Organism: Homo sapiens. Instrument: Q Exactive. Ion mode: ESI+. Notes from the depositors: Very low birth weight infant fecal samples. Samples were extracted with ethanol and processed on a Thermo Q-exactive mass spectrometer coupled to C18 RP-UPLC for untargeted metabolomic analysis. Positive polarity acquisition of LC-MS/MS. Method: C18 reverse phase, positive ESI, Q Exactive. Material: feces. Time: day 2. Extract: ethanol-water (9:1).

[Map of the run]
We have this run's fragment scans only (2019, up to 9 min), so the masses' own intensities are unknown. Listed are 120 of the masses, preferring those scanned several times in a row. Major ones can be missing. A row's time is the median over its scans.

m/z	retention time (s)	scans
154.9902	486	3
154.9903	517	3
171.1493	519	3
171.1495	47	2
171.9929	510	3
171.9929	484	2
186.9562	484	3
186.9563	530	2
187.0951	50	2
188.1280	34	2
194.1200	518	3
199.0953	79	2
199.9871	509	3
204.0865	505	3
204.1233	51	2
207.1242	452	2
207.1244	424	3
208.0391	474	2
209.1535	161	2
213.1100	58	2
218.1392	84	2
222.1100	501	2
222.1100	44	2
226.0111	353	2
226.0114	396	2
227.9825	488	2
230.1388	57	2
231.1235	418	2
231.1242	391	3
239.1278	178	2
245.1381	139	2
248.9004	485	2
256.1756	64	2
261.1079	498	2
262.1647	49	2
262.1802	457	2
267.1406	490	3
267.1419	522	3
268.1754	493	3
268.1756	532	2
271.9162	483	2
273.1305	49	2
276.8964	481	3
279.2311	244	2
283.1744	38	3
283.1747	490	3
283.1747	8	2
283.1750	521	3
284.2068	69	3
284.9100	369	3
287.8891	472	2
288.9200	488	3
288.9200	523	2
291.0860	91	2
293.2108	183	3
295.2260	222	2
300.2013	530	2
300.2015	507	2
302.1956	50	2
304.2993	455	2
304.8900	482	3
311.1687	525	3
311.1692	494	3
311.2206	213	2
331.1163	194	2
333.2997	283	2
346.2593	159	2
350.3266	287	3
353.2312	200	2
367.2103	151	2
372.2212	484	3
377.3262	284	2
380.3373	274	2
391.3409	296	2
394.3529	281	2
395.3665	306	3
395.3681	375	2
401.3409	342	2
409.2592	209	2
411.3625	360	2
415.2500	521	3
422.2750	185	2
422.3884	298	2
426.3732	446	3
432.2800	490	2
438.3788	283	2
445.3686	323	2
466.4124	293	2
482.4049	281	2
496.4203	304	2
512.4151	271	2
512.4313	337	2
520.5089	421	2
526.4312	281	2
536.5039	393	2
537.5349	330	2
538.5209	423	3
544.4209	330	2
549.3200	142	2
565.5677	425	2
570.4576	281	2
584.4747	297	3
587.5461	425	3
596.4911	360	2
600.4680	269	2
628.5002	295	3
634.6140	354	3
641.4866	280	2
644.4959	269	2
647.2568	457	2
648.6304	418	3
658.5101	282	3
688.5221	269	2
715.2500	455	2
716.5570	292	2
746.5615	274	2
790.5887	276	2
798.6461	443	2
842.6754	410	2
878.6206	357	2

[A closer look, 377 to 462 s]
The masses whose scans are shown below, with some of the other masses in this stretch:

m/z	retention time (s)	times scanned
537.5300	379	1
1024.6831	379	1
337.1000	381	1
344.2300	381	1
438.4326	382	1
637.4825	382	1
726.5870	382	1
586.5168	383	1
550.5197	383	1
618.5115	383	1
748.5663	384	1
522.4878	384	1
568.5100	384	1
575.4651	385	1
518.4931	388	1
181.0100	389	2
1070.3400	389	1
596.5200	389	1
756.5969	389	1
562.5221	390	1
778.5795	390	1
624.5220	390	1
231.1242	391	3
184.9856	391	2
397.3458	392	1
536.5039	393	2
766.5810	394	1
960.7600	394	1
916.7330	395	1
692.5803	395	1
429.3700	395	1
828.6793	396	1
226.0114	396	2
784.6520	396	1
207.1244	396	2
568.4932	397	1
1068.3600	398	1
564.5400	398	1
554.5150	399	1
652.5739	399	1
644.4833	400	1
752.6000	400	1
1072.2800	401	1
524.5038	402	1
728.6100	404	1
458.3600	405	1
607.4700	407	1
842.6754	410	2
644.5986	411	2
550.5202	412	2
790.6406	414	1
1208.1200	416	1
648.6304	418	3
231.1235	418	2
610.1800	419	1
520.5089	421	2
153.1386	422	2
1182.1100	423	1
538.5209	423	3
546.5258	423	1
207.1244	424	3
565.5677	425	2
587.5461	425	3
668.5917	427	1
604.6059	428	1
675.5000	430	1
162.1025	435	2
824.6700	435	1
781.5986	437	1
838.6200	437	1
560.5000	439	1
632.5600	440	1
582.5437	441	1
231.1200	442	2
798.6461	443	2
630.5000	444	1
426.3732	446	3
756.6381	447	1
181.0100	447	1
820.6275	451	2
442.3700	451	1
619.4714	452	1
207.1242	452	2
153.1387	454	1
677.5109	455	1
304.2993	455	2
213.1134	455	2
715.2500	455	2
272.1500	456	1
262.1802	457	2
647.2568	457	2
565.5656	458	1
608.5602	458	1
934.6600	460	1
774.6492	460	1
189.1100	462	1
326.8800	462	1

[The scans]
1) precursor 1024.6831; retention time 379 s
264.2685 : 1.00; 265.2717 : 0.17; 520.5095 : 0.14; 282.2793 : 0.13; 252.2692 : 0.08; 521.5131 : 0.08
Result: C52H98NO18+; most likely C52H97NO18 as [M+H]+. No structure assigned. (p = 0.97). Likely class: Sphingolipids.
Fragment ions:
- 252.2692 C17H34N+
- 264.2685 C18H34N+
- 282.2793 C18H36NO+

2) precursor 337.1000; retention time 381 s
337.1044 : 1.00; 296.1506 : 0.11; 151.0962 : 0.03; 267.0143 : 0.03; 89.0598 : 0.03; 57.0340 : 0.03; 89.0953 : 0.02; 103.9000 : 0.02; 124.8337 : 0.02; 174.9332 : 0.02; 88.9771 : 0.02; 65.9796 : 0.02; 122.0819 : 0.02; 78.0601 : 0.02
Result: Small ions: 122.0819 C4H12NO3+, 89.0953 C5H13O+, 89.0598 C4H9O2+, 57.0340 C3H5O+. Possible markers: 89.0598 (polyethylene glycol unit). No formula scored well. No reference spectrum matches.

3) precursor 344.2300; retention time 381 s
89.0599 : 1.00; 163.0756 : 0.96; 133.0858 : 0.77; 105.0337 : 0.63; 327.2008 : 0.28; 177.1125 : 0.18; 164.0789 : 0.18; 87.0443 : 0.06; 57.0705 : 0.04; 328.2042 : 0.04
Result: Likely heptaethylene glycol, OCCOCCOCCOCCOCCOCCOCCO (C14H30O8, [M+NH4]+). (p = 0.89). Likely class: Organooxygen compounds.
Fragment ions:
- 87.0443 C4H7O2+
- 89.0599 C4H9O2+ (*CCOCCO)
- 105.0337 C7H5O+
- 133.0858 C6H13O3+ (*CCOCCOCCO)
- 163.0756 C10H11O2+
- 177.1125 C8H17O4+ (*CCOCCOCCOCCO)
- 327.2008 C14H31O8+ loss of NH3
Chance of each structure for C14H30O8 [M+NH4]+:
- heptaethylene glycol, OCCOCCOCCOCCOCCOCCOCCO: 0.89
- none of these: 0.11

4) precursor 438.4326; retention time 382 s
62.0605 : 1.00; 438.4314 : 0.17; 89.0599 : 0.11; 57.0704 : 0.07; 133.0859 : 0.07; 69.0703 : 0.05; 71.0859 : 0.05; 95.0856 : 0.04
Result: Candidate ion formulas, none certain: C28H56NO2+ 0.81. Assuming C28H56NO2+: assigned ions: 95.0856 C7H11+, 71.0859 C5H11+, 69.0703 C5H9+, 62.0605 C2H8NO+, 57.0704 C4H9+. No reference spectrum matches.

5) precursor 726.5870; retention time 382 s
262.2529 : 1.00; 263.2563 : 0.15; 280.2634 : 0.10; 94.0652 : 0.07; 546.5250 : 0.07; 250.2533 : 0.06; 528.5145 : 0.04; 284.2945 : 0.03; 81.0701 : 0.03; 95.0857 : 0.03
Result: Tentatively the lipid HexCer 36:2;O2 (C42H79NO8, [M+H]+). (p = 0.62).
Fragment ions:
- 94.0652 C6H8N+
- 250.2533 C17H32N+
- 262.2529 C18H32N+
- 280.2634 C18H34NO+
- 528.5145 C36H66NO+
- 546.5250 C36H68NO2+

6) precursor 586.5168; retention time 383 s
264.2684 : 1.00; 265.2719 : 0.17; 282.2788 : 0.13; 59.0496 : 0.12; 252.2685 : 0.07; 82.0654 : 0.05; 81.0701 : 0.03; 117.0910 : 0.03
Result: Tentatively the lipid Cer 38:5;O2 (C38H67NO3, [M+H]+). (p = 0.54).
Fragment ions:
- 59.0496 C3H7O+
- 82.0654 C5H8N+
- 252.2685 C17H34N+
- 264.2684 C18H34N+
- 282.2788 C18H36NO+

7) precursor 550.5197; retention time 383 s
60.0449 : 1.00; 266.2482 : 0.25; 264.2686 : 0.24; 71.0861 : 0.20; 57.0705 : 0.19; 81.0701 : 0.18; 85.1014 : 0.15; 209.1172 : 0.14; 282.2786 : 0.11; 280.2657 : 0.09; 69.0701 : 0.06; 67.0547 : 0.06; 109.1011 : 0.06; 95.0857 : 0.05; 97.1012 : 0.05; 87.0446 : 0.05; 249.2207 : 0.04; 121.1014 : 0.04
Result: C35H68NO3+; most likely C35H69NO4 as [M+H-H2O]+. No structure assigned. (p = 0.75).
Fragment ions:
- 57.0705 C4H9+
- 60.0449 C2H6NO+
- 67.0547 C5H7+
- 69.0701 C5H9+
- 71.0861 C5H11+
- 81.0701 C6H9+
- 85.1014 C6H13+
- 87.0446 C4H7O2+
- 95.0857 C7H11+
- 97.1012 C7H13+
- 109.1011 C8H13+
- 121.1014 C9H13+
- 209.1172 C12H17O3+
- 249.2207 C17H29O+
- 264.2686 C18H34N+
- 266.2482 C17H32NO+
- 282.2786 C18H36NO+

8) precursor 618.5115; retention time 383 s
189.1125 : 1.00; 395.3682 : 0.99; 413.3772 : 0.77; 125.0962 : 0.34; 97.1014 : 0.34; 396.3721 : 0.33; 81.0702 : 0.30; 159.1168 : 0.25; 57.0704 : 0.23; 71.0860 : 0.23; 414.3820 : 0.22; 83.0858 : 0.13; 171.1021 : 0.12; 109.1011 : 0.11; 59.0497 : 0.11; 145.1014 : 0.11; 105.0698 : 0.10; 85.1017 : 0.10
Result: C38H68NO5+; most likely C38H64O5 as [M+NH4]+. No structure assigned. (p = 0.74).
Fragment ions:
- 57.0704 C4H9+
- 59.0497 C3H7O+
- 71.0860 C5H11+
- 81.0702 C6H9+
- 83.0858 C6H11+
- 85.1017 C6H13+
- 97.1014 C7H13+
- 105.0698 C8H9+
- 109.1011 C8H13+
- 125.0962 C8H13O+
- 145.1014 C11H13+
- 159.1168 C12H15+
- 171.1021 C9H15O3+
- 189.1125 C9H17O4+
- 395.3682 C29H47+
- 413.3772 C29H49O+

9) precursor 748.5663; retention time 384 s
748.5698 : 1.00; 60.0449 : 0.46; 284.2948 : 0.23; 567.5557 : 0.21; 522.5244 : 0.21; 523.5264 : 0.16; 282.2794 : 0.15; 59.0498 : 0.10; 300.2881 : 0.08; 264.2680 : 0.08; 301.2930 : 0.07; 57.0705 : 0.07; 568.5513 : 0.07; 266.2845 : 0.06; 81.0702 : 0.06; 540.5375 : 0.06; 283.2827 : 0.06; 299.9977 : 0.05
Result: Comes out with scan 5, and the two masses fit one molecule, C42H79NO8, as [M+H]+ there and [M+Na]+ here. Tentatively the lipid HexCer 36:2;O2 (C42H79NO8, [M+Na]+). Another ion of the same compound would help confirm this. (p = 0.53).
Fragment ions:
- 57.0705 C4H9+
- 59.0498 C3H7O+
- 60.0449 C2H6NO+
- 81.0702 C6H9+
- 266.2845 C18H36N+
- 282.2794 C18H36NO+
- 284.2948 C18H38NO+
- 300.2881 C18H38NO2+
- 522.5244 C34H68NO2+
- 523.5264 C38H67+
- 540.5375 C34H70NO3+
- 748.5698 precursor

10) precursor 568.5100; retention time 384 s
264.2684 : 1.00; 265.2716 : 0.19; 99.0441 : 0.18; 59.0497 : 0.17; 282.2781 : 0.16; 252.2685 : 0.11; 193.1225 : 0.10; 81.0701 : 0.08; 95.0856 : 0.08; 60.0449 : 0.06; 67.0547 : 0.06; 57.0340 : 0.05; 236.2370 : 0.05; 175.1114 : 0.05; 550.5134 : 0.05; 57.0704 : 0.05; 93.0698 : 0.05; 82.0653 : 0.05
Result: Elutes with scan 6, and the two masses fit one molecule, C38H67NO3, as [M+H]+ there and [M+H-H2O]+ here. Tentatively the lipid Cer 38:5;O2 (C38H67NO3, [M+H-H2O]+). (p = 0.67).
Fragment ions:
- 57.0340 C3H5O+
- 57.0704 C4H9+
- 59.0497 C3H7O+
- 60.0449 C2H6NO+
- 67.0547 C5H7+
- 81.0701 C6H9+
- 82.0653 C5H8N+
- 93.0698 C7H9+
- 95.0856 C7H11+
- 99.0441 C5H7O2+
- 175.1114 C12H15O+
- 193.1225 C12H17O2+
- 236.2370 C16H30N+
- 252.2685 C17H34N+
- 264.2684 C18H34N+
- 282.2781 C18H36NO+

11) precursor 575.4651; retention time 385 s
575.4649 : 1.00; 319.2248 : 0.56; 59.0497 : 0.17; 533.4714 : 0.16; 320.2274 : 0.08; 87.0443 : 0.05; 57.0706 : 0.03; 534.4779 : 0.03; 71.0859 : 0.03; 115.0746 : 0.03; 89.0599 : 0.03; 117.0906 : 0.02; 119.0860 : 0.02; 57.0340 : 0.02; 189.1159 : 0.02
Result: Ion formula probably C34H64NaO5+. Another ion of the same compound would help confirm this. (p = 0.77).
Fragment ions:
- 57.0706 C4H9+
- 59.0497 C3H7O+
- 71.0859 C5H11+
- 87.0443 C4H7O2+
- 115.0746 C6H11O2+
- 117.0906 C6H13O2+
- 119.0860 C9H11+
- 319.2248 C18H32NaO3+
- 575.4649 precursor

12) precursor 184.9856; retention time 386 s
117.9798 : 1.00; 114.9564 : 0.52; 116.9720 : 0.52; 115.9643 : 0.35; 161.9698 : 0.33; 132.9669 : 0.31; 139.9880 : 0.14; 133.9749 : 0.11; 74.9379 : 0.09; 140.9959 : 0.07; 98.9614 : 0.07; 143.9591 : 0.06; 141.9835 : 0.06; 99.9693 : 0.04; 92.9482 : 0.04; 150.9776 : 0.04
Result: Likely inorganic or metal-containing ion. (p = 0.80)

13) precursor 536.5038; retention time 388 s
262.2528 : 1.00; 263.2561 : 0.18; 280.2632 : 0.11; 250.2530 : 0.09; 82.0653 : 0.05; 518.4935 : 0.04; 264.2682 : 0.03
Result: Tentatively the lipid Cer 34:2;O2 (C34H65NO3, [M+H]+). (p = 0.54).
Fragment ions:
- 82.0653 C5H8N+
- 250.2530 C17H32N+
- 262.2528 C18H32N+
- 280.2632 C18H34NO+
- 518.4935 C34H64NO2+ loss of H2O

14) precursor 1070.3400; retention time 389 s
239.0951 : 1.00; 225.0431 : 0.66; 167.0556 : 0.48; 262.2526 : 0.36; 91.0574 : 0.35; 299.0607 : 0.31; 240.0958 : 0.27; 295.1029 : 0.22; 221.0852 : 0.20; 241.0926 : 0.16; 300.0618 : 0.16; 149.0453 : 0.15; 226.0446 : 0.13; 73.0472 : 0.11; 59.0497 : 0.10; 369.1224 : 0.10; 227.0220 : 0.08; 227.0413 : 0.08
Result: Likely siloxane background ion. (p = 0.95)

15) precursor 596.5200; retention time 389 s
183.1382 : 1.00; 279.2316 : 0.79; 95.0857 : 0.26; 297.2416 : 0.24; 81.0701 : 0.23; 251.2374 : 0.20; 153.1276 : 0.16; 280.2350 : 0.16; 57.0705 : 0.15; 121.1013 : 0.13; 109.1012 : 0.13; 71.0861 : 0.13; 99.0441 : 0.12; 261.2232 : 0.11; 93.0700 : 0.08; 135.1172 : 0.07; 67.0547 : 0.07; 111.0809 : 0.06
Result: Small ions: 135.1172 C10H15+, 121.1013 C9H13+, 111.0809 C7H11O+, 109.1012 C8H13+, 95.0857 C7H11+, 93.0700 C7H9+, 81.0701 C6H9+, 71.0861 C5H11+, 67.0547 C5H7+, 57.0705 C4H9+. No formula scored well. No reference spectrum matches.

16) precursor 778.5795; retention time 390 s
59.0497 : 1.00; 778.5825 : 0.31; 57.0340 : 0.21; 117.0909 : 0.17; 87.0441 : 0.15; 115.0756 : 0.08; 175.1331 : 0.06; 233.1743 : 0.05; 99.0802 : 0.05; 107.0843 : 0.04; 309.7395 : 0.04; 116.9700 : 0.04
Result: [M+Na]+ of HexCer 37:2;O3, C43H81NO9. Another ion of the same compound would help confirm this. (p = 0.91).
Fragment ions:
- 57.0340 C3H5O+
- 59.0497 C3H7O+
- 87.0441 C4H7O2+
- 99.0802 C6H11O+
- 115.0756 C6H11O2+
- 117.0909 C6H13O2+
- 175.1331 C9H19O3+
- 233.1743 C12H25O4+
- 778.5825 precursor

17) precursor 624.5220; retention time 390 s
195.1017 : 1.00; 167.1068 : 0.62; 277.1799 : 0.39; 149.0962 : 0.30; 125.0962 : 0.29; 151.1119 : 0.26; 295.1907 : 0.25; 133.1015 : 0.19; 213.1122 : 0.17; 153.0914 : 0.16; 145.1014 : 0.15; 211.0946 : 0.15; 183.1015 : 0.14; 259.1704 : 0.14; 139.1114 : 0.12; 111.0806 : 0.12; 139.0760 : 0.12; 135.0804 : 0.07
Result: Ion formula probably C37H70NO6+. (p = 0.52).
Fragment ions:
- 111.0806 C7H11O+
- 125.0962 C8H13O+
- 133.1015 C10H13+
- 135.0804 C9H11O+
- 139.0760 C8H11O2+
- 139.1114 C9H15O+
- 145.1014 C11H13+
- 149.0962 C10H13O+
- 151.1119 C10H15O+
- 153.0914 C9H13O2+
- 167.1068 C10H15O2+
- 183.1015 C10H15O3+
- 195.1017 C11H15O3+
- 213.1122 C11H17O4+
- 259.1704 C17H23O2+
- 277.1799 C17H25O3+
- 295.1907 C17H27O4+

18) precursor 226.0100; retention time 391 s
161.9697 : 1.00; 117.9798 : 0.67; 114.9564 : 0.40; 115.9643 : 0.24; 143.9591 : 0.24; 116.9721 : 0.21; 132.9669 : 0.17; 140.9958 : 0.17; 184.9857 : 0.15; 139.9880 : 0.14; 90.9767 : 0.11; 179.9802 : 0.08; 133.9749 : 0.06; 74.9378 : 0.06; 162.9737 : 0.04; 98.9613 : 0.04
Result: Likely inorganic or metal-containing ion. (p = 0.80)

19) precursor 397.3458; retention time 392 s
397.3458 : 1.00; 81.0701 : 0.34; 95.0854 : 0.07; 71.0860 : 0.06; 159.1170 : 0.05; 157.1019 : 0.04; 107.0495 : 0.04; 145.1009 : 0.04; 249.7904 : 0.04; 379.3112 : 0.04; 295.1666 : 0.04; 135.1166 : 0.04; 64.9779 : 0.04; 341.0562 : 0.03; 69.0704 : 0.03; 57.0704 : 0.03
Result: Ion formula probably C28H45O+. (p = 0.75).
Fragment ions:
- 57.0704 C4H9+
- 69.0704 C5H9+
- 71.0860 C5H11+
- 81.0701 C6H9+
- 95.0854 C7H11+
- 107.0495 C7H7O+
- 135.1166 C10H15+
- 145.1009 C11H13+
- 157.1019 C12H13+
- 159.1170 C12H15+
- 397.3458 precursor
Chance of each structure for C28H44O [M+H]+:
- CC(C)CCCC(C)C1CCC2C3CC45C=CC(=O)C4CCC5(C)C3CCC12C: 0.13
- campesta-3,5-dien-7-one, CC(C)C(C)CCC(C)C1CCC2C3C(=O)C=C4C=CCCC4(C)C3CCC12C: 0.12
- CC(C)CCCC(C)C1CCC2C3C=CC4=CC(C=O)CCC4(C)C3CCC12C: 0.04
- none of these: 0.71

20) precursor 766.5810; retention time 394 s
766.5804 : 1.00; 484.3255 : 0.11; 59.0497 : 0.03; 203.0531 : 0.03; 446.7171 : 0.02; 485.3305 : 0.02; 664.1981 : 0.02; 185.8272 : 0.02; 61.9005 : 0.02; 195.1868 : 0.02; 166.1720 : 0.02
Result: Ion formula probably C42H81NNaO9+. This scan alone may not settle the call. (p = 0.70).
Fragment ions:
- 59.0497 C3H7O+
- 203.0531 C6H12NaO6+
- 766.5804 precursor

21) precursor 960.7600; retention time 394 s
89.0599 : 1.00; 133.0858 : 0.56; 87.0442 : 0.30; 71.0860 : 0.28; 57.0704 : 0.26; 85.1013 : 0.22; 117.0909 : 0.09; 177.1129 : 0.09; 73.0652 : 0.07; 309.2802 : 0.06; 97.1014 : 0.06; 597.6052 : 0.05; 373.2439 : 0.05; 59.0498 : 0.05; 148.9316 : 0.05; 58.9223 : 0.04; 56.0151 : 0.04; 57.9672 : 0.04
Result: C50H106NO15+; most likely C50H102O15 as [M+NH4]+. No structure assigned. (p = 0.88).
Fragment ions:
- 57.0704 C4H9+
- 59.0498 C3H7O+
- 71.0860 C5H11+
- 73.0652 C4H9O+
- 85.1013 C6H13+
- 87.0442 C4H7O2+
- 89.0599 C4H9O2+
- 97.1014 C7H13+
- 117.0909 C6H13O2+
- 133.0858 C6H13O3+
- 177.1129 C8H17O4+
- 309.2802 C20H37O2+
Chance of each structure for C50H102O15 [M+NH4]+:
- CCCCCCCCCCCCCCCCCCCCCCOCCOCCOCCOCCOCCOCCOCCOCCOCCOCCOCCOCCOCCOCCO (in silico): 0.15
- none of these: 0.85

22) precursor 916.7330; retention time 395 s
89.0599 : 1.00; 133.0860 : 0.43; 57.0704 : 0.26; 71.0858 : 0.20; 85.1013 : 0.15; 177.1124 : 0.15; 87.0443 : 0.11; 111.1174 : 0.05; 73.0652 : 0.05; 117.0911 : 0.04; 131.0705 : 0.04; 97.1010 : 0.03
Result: Ion formula probably C59H98NO6+. This scan alone may not settle the call. (p = 0.74).
Fragment ions:
- 57.0704 C4H9+
- 71.0858 C5H11+
- 73.0652 C4H9O+
- 85.1013 C6H13+
- 87.0443 C4H7O2+
- 111.1174 C8H15+
- 117.0911 C6H13O2+

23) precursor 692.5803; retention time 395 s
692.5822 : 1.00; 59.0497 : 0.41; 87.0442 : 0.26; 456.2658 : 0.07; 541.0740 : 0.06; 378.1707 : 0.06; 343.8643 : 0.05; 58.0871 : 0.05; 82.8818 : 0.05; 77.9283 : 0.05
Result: Small ions: 87.0442 C4H7O2+, 59.0497 C3H7O+. Candidate ion formulas, none certain: C42H78NO6+ 0.34. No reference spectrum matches.

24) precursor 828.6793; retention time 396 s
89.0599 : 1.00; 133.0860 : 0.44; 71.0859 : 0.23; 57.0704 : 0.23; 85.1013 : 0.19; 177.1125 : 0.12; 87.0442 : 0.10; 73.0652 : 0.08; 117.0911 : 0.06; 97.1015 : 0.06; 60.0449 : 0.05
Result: Ion formula probably C44H94NO12+. (p = 0.69).
Fragment ions:
- 57.0704 C4H9+
- 71.0859 C5H11+
- 73.0652 C4H9O+
- 85.1013 C6H13+
- 87.0442 C4H7O2+
- 97.1015 C7H13+
- 117.0911 C6H13O2+
Chance of each structure for C44H90O12 [M+NH4]+:
- CCCCCCCCCCCCCCCCCCCCCCOCCOCCOCCOCCOCCOCCOCCOCCOCCOCCOCCO (in silico): 0.17
- none of these: 0.83

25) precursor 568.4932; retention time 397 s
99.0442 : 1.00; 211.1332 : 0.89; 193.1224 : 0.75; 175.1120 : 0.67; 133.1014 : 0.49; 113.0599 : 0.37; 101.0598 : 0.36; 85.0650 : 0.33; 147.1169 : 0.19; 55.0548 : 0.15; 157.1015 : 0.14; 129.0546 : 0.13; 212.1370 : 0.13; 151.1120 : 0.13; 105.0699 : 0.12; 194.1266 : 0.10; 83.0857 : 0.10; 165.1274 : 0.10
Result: Candidate ion formulas, none certain: C34H66NO5+ 0.65. If right, neutral C34H62O5, [M+NH4]+. Assuming C34H66NO5+: fragments: 211.1332 C12H19O3+, 193.1224 C12H17O2+, 175.1120 C12H15O+, 165.1274 C11H17O+, 157.1015 C12H13+, 151.1120 C10H15O+, 147.1169 C11H15+, 133.1014 C10H13+, 129.0546 C6H9O3+, 113.0599 C6H9O2+, 105.0699 C8H9+, 101.0598 C5H9O2+, 99.0442 C5H7O2+, 85.0650 C5H9O+, 83.0857 C6H11+, 55.0548 C4H7+. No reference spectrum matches.

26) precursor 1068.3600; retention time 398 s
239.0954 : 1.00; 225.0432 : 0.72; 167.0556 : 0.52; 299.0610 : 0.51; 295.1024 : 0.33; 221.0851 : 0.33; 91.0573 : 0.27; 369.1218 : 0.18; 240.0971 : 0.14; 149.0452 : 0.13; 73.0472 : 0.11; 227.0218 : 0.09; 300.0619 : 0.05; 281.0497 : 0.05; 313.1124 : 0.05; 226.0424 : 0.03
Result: Likely siloxane background ion. (p = 0.95)

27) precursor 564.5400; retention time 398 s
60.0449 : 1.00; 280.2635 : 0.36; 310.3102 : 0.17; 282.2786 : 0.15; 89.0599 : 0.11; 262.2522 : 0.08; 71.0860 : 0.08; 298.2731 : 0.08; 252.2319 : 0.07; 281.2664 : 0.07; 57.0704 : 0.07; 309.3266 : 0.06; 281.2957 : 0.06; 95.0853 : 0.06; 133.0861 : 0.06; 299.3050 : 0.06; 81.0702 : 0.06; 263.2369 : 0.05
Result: Small ions: 95.0853 C7H11+, 89.0599 C4H9O2+, 81.0702 C6H9+, 71.0860 C5H11+, 60.0449 C2H6NO+, 57.0704 C4H9+. No formula scored well. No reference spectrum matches.

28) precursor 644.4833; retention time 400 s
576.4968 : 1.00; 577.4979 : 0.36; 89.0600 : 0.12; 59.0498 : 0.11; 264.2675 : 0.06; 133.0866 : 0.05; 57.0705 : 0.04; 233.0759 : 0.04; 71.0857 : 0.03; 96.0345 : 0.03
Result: Small ions: 133.0866 C6H13O3+, 89.0600 C4H9O2+, 59.0498 C3H7O+. No formula scored well. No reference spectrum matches.

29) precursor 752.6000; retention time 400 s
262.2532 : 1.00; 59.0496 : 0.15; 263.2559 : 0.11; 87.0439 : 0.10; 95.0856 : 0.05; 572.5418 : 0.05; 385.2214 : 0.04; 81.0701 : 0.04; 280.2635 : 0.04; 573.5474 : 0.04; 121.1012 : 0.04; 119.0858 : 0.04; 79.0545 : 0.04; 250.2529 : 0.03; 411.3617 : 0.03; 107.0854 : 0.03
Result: Likely the lipid HexCer 38:3;O2 (C44H81NO8, [M+H]+). (p = 0.72).
Fragment ions:
- 59.0496 C3H7O+
- 81.0701 C6H9+
- 87.0439 C4H7O2+
- 95.0856 C7H11+
- 262.2532 C18H32N+
- 280.2635 C18H34NO+
- 385.2214 C20H33O7+
- 572.5418 C38H70NO2+
- 573.5474 C35H73O5+

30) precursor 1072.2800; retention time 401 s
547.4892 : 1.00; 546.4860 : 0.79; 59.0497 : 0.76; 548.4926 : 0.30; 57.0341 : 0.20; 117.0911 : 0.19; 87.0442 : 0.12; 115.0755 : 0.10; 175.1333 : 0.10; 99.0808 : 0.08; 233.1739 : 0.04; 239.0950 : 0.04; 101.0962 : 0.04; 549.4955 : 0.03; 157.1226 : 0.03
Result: Small ions: 99.0808 C6H11O+, 87.0442 C4H7O2+, 59.0497 C3H7O+, 57.0341 C3H5O+. No formula scored well. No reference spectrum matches.

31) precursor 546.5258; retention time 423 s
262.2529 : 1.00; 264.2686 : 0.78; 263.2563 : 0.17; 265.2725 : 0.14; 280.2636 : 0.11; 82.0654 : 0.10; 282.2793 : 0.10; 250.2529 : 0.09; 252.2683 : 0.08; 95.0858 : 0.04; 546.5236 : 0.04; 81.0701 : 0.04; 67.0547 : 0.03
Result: [M+H-H2O]+ of Cer 36:2;O2, C36H69NO3 (rule-based lipid annotation). Sum composition; the individual chains are not resolved.
Fragment ions:
- 82.0654 C5H8N+
- 95.0858 C7H11+
- 250.2529 C17H32N+
- 252.2683 C17H34N+
- 262.2529 C18H32N+
- 264.2686 C18H34N+
- 280.2636 C18H34NO+
- 282.2793 C18H36NO+
- 546.5236 precursor

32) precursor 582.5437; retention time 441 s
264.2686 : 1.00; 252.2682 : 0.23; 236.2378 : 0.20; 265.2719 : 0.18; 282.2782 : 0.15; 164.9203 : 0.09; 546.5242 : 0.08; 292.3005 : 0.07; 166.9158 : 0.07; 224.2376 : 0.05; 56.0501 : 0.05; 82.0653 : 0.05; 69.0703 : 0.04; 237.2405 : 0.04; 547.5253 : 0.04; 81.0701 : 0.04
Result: [M+H]+ of Cer 36:1;O3, C36H71NO4. (p = 0.93).
Fragment ions:
- 56.0501 C3H6N+
- 69.0703 C5H9+
- 82.0653 C5H8N+
- 224.2376 C15H30N+
- 236.2378 C16H30N+
- 252.2682 C17H34N+
- 264.2686 C18H34N+
- 282.2782 C18H36NO+
- 292.3005 C20H38N+
- 546.5242 C36H68NO2+ loss of 2 H2O

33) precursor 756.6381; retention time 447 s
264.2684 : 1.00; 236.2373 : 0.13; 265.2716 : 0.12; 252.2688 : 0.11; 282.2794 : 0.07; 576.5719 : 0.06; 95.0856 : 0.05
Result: HexCer 18:1;O2/20:0, C44H85NO8, [M+H]+; hexosylceramide by its class-specific fragments. Double-bond positions are not determined.
Fragment ions:
- 95.0856 C7H11+
- 236.2373 C16H30N+
- 252.2688 C17H34N+
- 264.2684 C18H34N+
- 282.2794 C18H36NO+
- 576.5719 C38H74NO2+

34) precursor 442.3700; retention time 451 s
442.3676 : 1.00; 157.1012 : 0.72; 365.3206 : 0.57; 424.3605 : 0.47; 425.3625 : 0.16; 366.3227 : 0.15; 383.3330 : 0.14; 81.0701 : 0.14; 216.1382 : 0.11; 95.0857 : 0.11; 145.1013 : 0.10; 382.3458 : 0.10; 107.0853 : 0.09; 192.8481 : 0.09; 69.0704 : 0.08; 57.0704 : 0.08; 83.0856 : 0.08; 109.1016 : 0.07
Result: The ion is C29H48NO2+. (p = 0.92).
Fragment ions:
- 57.0704 C4H9+
- 69.0704 C5H9+
- 81.0701 C6H9+
- 83.0856 C6H11+
- 95.0857 C7H11+
- 107.0853 C8H11+
- 109.1016 C8H13+
- 145.1013 C11H13+
- 157.1012 C12H13+
- 216.1382 C14H18NO+
- 365.3206 C27H41+ loss of C2H7NO2
- 382.3458 C27H44N+ loss of C2H4O2
- 383.3330 C27H43O+ loss of C2H5NO
- 442.3676 precursor

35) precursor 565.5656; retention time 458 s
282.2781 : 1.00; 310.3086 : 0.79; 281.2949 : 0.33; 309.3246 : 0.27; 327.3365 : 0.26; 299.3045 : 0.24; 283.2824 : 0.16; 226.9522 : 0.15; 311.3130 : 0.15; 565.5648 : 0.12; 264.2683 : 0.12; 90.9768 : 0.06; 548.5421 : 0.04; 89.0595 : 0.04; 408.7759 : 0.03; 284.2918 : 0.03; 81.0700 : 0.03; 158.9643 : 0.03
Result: [M+H]+ of C36H72N2O2; probably N-[2-(hexadecanoylamino)ethyl]octadecanamide, CCCCCCCCCCCCCCCCCC(=O)NCCNC(=O)CCCCCCCCCCCCCCC or a near isomer. (p = 0.73). Likely class: Fatty Acyls.
Fragment ions:
- 264.2683 C18H34N+
- 281.2949 C18H37N2+
- 282.2781 C18H36NO+
- 299.3045 C18H39N2O+
- 309.3246 C20H41N2+
- 310.3086 C20H40NO+
- 327.3365 C20H43N2O+
- 565.5648 precursor

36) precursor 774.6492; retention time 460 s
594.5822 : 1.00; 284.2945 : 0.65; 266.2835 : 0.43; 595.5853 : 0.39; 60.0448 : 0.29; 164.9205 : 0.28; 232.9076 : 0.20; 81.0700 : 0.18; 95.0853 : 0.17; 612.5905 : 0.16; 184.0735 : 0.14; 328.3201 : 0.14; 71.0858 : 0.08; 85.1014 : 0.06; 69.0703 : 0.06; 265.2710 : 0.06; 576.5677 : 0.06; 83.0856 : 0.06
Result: Tentatively the lipid HexCer 38:0;O3 (C44H87NO9, [M+H]+). (p = 0.65).
Fragment ions:
- 60.0448 C2H6NO+
- 69.0703 C5H9+
- 71.0858 C5H11+
- 81.0700 C6H9+
- 83.0856 C6H11+
- 85.1014 C6H13+
- 95.0853 C7H11+
- 266.2835 C18H36N+
- 284.2945 C18H38NO+
- 328.3201 C20H42NO2+
- 594.5822 C38H76NO3+
- 612.5905 C38H78NO4+

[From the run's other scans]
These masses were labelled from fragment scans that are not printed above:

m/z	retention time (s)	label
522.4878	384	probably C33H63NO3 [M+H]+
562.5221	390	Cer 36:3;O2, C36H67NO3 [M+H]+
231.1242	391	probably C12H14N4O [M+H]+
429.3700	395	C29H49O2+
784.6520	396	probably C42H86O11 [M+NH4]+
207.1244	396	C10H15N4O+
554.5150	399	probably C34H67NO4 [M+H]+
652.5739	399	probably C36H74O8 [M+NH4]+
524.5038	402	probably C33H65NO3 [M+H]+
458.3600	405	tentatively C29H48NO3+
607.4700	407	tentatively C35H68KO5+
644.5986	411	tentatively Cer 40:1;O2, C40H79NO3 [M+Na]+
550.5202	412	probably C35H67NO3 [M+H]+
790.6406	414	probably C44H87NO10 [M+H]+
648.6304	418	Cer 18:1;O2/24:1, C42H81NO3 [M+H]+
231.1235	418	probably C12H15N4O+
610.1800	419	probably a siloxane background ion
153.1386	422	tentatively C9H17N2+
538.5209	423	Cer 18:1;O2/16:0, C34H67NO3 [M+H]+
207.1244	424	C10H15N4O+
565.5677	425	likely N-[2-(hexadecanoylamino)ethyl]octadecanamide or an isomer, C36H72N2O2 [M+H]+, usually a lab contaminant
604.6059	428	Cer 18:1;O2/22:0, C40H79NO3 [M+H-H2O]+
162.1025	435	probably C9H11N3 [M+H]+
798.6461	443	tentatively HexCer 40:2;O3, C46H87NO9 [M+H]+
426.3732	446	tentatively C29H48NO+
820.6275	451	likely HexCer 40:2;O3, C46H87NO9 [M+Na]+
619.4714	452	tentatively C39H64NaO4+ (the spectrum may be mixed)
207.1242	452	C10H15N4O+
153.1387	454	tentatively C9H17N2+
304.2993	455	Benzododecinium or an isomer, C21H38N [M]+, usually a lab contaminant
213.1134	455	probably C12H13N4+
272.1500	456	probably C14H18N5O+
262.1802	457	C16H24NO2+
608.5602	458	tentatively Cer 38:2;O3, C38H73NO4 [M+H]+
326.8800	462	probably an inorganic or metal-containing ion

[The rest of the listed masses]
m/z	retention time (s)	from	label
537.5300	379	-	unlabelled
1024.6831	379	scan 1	probably C52H97NO18 [M+H]+
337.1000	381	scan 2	unlabelled
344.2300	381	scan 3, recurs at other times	likely heptaethylene glycol, C14H30O8 [M+NH4]+, usually a lab contaminant (perhaps background, or a peak's tail)
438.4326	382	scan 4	unlabelled
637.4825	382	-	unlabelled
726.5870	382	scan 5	tentatively HexCer 36:2;O2, C42H79NO8 [M+H]+
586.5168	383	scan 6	tentatively Cer 38:5;O2, C38H67NO3 [M+H]+
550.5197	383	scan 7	probably C35H69NO4 [M+H-H2O]+
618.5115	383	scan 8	probably C38H64O5 [M+NH4]+
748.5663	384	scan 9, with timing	probably [M+Na]+ of the molecule that gives 726.5870 (tentatively HexCer 36:2;O2)
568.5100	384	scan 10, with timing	probably [M+H-H2O]+ of the molecule that gives 586.5168 (tentatively Cer 38:5;O2)
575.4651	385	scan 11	tentatively C34H64NaO5+
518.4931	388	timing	probably [M+H-H2O]+ of the molecule that gives 536.5039 (tentatively Cer 34:2;O2)
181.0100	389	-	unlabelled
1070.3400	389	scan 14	probably a siloxane background ion
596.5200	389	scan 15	unlabelled
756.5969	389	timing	probably [M+H]+ of the molecule that gives 778.5795 (likely HexCer 37:2;O3)
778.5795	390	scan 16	likely HexCer 37:2;O3, C43H81NO9 [M+Na]+
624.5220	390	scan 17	tentatively C37H70NO6+
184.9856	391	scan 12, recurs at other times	probably an inorganic or metal-containing ion (perhaps background, or a peak's tail)
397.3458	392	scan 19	tentatively C28H45O+
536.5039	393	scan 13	tentatively Cer 34:2;O2, C34H65NO3 [M+H]+
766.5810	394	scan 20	tentatively C42H81NNaO9+
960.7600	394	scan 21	probably C50H102O15 [M+NH4]+
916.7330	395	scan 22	tentatively C59H98NO6+
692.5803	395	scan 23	unlabelled
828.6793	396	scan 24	tentatively C44H94NO12+
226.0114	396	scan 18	probably an inorganic or metal-containing ion
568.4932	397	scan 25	unlabelled
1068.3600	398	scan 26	probably a siloxane background ion
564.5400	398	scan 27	unlabelled
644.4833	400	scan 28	unlabelled
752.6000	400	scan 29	likely HexCer 38:3;O2, C44H81NO8 [M+H]+
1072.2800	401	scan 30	unlabelled
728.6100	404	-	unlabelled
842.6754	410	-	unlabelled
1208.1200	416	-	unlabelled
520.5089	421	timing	probably [M+H-H2O]+ of the molecule that gives 538.5209 (Cer 18:1;O2/16:0)
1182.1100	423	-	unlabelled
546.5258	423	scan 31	Cer 36:2;O2, C36H69NO3 [M+H-H2O]+
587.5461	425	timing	probably [M+Na]+ of the molecule that gives 565.5677 (likely N-[2-(hexadecanoylamino)ethyl]octadecanamide or an isomer), usually a lab contaminant
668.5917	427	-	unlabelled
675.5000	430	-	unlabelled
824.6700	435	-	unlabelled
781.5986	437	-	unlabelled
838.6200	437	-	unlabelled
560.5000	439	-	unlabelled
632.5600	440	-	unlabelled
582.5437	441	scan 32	Cer 36:1;O3, C36H71NO4 [M+H]+
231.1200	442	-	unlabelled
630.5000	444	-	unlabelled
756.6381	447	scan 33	HexCer 18:1;O2/20:0, C44H85NO8 [M+H]+
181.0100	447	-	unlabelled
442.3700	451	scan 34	C29H48NO2+
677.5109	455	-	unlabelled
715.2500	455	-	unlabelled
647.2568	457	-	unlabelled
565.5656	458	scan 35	likely N-[2-(hexadecanoylamino)ethyl]octadecanamide or an isomer, C36H72N2O2 [M+H]+, usually a lab contaminant
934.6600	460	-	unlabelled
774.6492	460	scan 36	tentatively HexCer 38:0;O3, C44H87NO9 [M+H]+
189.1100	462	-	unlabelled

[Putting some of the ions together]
- At 382 s, 2 masses probably come from one molecule, tentatively HexCer 36:2;O2 (C42H79NO8): 726.5870 [M+H]+ and 748.5663 [M+Na]+.
- At 383 s, 2 masses probably come from one molecule, tentatively Cer 38:5;O2 (C38H67NO3): 586.5168 [M+H]+ and 568.5100 [M+H-H2O]+.
- At 390 s, 2 masses probably come from one molecule, likely HexCer 37:2;O3 (C43H81NO9): 778.5795 [M+Na]+ and 756.5969 [M+H]+.
- At 393 s, 2 masses probably come from one molecule, tentatively Cer 34:2;O2 (C34H65NO3): 536.5039 [M+H]+ and 518.4931 [M+H-H2O]+.
- At 423 s, 2 masses probably come from one molecule, Cer 18:1;O2/16:0 (C34H67NO3): 538.5209 [M+H]+ and 520.5089 [M+H-H2O]+.
- At 425 s, 2 masses probably come from one molecule, likely N-[2-(hexadecanoylamino)ethyl]octadecanamide or an isomer (C36H72N2O2), usually a lab contaminant: 565.5677 [M+H]+ and 587.5461 [M+Na]+.